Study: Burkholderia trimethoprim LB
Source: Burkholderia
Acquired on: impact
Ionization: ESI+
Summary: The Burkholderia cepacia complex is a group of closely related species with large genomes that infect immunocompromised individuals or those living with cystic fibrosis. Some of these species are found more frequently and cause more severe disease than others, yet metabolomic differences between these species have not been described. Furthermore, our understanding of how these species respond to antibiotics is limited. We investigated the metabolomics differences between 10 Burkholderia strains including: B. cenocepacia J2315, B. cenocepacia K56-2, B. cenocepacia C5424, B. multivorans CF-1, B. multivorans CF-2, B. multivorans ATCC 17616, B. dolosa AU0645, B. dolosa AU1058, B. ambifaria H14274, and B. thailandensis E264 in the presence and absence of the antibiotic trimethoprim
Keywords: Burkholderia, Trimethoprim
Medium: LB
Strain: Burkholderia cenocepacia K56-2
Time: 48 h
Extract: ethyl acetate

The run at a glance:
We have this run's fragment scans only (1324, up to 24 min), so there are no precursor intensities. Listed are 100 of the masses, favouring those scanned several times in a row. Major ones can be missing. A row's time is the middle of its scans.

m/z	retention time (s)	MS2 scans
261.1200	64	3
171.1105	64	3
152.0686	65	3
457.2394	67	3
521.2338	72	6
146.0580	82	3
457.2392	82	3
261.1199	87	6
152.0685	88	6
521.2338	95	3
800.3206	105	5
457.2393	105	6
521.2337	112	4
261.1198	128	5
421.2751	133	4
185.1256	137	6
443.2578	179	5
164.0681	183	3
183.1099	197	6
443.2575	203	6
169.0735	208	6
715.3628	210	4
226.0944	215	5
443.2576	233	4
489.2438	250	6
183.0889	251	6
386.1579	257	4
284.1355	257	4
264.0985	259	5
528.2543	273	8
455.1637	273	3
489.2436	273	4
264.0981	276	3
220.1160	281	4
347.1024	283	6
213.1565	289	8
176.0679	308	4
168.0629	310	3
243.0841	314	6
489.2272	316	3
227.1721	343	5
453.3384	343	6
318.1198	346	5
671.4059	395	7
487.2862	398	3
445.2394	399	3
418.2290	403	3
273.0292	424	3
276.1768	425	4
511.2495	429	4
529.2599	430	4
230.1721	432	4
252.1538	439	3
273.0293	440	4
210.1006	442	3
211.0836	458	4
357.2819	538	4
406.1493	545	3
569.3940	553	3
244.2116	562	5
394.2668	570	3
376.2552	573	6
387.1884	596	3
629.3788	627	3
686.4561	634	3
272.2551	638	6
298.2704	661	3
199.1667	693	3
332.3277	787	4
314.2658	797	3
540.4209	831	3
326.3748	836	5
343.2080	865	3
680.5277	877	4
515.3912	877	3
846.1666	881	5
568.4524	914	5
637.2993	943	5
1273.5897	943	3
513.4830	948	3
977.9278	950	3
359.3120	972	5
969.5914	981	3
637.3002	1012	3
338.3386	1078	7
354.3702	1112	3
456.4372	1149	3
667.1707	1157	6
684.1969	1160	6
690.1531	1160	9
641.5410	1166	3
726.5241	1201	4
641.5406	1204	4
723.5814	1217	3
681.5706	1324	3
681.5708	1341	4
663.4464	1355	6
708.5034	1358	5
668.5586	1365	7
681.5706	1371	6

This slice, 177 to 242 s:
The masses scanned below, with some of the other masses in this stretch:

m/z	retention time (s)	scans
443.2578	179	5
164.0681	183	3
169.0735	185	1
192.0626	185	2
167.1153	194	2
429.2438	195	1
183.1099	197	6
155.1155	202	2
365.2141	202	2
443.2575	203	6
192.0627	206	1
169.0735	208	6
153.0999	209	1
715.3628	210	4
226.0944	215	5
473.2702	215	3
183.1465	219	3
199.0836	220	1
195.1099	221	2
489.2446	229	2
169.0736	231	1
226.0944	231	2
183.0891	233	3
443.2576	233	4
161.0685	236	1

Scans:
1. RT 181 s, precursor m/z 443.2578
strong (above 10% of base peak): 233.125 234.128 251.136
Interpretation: Composition C22H36N4NaO4+; not identified further.
Assigned peaks:
  251.136 = C11H20N2NaO3+

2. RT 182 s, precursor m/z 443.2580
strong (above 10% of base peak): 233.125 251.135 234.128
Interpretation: Composition C22H36N4NaO4+; not identified further.
Assigned peaks:
  251.135 = C11H20N2NaO3+

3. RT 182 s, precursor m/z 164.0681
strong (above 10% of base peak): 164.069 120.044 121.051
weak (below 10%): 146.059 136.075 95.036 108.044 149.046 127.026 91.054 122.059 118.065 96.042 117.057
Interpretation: Mass differences fit C2H2O to 122.059. No confident formula. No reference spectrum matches.

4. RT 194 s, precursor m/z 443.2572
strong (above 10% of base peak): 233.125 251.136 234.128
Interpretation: Composition C22H36N4NaO4+; not identified further.
Assigned peaks:
  251.136 = C11H20N2NaO3+

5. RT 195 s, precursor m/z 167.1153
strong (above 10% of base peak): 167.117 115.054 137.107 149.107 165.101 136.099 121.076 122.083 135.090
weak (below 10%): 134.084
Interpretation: C9H15N2O+; most likely C9H14N2O as [M+H]+. No structure assigned.
Assigned peaks:
  121.076 = C7H9N2+
  137.107 = C8H13N2+
  149.107 = C9H13N2+
  167.117 = precursor

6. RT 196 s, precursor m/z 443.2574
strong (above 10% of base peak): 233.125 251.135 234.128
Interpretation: Composition C22H36N4NaO4+; not identified further.
Assigned peaks:
  251.135 = C11H20N2NaO3+

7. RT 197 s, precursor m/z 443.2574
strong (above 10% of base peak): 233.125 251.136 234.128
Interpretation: Composition C22H36N4NaO4+; not identified further.

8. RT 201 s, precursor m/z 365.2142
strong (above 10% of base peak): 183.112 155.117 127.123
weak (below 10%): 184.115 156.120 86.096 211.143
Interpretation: Composition C18H29N4O4+; not identified further.
Assigned peaks:
  86.096 = C5H12N+
  127.123 = C7H15N2+
  155.117 = C8H15N2O+
  183.112 = C9H15N2O2+
  211.143 = C11H19N2O2+

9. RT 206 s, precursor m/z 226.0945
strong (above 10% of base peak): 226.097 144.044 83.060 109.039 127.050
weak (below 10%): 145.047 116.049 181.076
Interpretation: C13H12N3O+; most likely C13H11N3O as [M+H]+. No structure assigned. Likely class: Indoles and derivatives.
Ranked candidates for C13H11N3O [M+H]+:
  1H-indol-3-yl-(1-methylimidazol-2-yl)methanone, Cn1ccnc1C(=O)c1c[nH]c2ccccc12 10%
  something else 90%
Assigned peaks:
  83.060 = C4H7N2+
  109.039 = C5H5N2O+
  116.049 = C8H6N+
  144.044 = C9H6NO+
  181.076 = C12H9N2+
  226.097 = precursor

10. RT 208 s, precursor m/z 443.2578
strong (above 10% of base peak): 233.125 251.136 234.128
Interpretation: Composition C22H36N4NaO4+; not identified further.
Assigned peaks:
  251.136 = C11H20N2NaO3+

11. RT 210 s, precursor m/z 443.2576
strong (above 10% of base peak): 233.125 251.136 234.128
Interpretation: Composition C22H36N4NaO4+; not identified further.
Assigned peaks:
  251.136 = C11H20N2NaO3+

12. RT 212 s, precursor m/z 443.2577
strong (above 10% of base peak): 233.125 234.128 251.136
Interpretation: Composition C22H36N4NaO4+; not identified further.
Assigned peaks:
  251.136 = C11H20N2NaO3+

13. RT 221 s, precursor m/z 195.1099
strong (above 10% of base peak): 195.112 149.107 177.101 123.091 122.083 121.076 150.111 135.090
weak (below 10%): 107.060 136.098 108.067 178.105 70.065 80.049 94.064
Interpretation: C10H15N2O2+; most likely C10H14N2O2 as [M+H]+. No structure assigned.
Assigned peaks:
  70.065 = C4H8N+
  80.049 = C5H6N+
  94.064 = C6H8N+
  107.060 = C6H7N2+
  121.076 = C7H9N2+
  123.091 = C7H11N2+
  135.090 = C8H11N2+
  149.107 = C9H13N2+
  177.101 = C10H13N2O+
  195.112 = precursor

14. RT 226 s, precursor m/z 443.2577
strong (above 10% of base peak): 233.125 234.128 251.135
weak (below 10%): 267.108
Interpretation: Composition C22H36N4NaO4+; not identified further.
Assigned peaks:
  251.135 = C11H20N2NaO3+

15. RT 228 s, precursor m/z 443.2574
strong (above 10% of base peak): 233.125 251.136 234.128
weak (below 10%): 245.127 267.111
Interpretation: Composition C22H36N4NaO4+; not identified further.
Assigned peaks:
  251.136 = C11H20N2NaO3+

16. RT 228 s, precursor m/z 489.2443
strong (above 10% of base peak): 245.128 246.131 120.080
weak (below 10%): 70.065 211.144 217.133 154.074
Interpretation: Composition C28H33N4O4+; not identified further. Likely class: Carboxylic acids and derivatives.
Assigned peaks:
  70.065 = C4H8N+
  120.080 = C8H10N+
  211.144 = C11H19N2O2+
  217.133 = C13H17N2O+
  245.128 = C14H17N2O2+

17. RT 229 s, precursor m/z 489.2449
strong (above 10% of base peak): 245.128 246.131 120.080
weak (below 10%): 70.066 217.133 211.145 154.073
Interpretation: Composition C28H33N4O4+; not identified further. Likely class: Carboxylic acids and derivatives.
Assigned peaks:
  70.066 = C4H8N+
  120.080 = C8H10N+
  211.145 = C11H19N2O2+
  217.133 = C13H17N2O+
  245.128 = C14H17N2O2+

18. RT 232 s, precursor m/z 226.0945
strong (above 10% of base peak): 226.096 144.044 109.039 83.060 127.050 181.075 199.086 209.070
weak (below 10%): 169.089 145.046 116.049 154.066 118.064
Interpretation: C13H12N3O+; most likely C13H11N3O as [M+H]+. No structure assigned. Likely class: Indoles and derivatives.
Ranked candidates for C13H11N3O [M+H]+:
  1H-indol-3-yl-(1-methylimidazol-2-yl)methanone, Cn1ccnc1C(=O)c1c[nH]c2ccccc12 10%
  something else 90%
Assigned peaks:
  83.060 = C4H7N2+
  109.039 = C5H5N2O+
  116.049 = C8H6N+
  118.064 = C8H8N+
  144.044 = C9H6NO+
  154.066 = C11H8N+
  181.075 = C12H9N2+
  199.086 = C12H11N2O+
  209.070 = C13H9N2O+
  226.096 = precursor

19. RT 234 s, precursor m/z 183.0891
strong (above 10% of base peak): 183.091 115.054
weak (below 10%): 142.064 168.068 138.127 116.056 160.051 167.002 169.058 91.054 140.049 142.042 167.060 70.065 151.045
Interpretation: Composition C12H11N2+; not identified further.
Assigned peaks:
  91.054 = C7H7+
  115.054 = C9H7+
  140.049 = C10H6N+
  142.064 = C10H8N+
  167.060 = C11H7N2+
  183.091 = precursor

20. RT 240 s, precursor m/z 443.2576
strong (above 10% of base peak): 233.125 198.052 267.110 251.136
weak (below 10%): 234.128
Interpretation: Composition C22H36N4NaO4+; not identified further.
Assigned peaks:
  251.136 = C11H20N2NaO3+

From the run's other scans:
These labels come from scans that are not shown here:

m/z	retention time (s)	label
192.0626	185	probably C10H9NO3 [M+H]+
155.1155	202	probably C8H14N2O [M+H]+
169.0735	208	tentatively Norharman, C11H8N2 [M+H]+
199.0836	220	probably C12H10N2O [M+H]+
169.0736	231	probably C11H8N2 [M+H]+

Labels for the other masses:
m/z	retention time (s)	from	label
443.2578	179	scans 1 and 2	C22H36N4NaO4+
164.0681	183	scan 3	unknown
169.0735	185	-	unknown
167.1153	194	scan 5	probably C9H14N2O [M+H]+
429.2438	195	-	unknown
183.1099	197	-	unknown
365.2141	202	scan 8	C18H29N4O4+
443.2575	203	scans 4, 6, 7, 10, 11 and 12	C22H36N4NaO4+
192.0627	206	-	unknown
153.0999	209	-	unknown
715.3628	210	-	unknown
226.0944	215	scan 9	probably C13H11N3O [M+H]+
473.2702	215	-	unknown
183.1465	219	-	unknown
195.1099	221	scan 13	probably C10H14N2O2 [M+H]+
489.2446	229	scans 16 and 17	C28H33N4O4+
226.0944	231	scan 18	probably C13H11N3O [M+H]+
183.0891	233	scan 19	C12H11N2+
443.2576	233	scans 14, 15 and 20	C22H36N4NaO4+
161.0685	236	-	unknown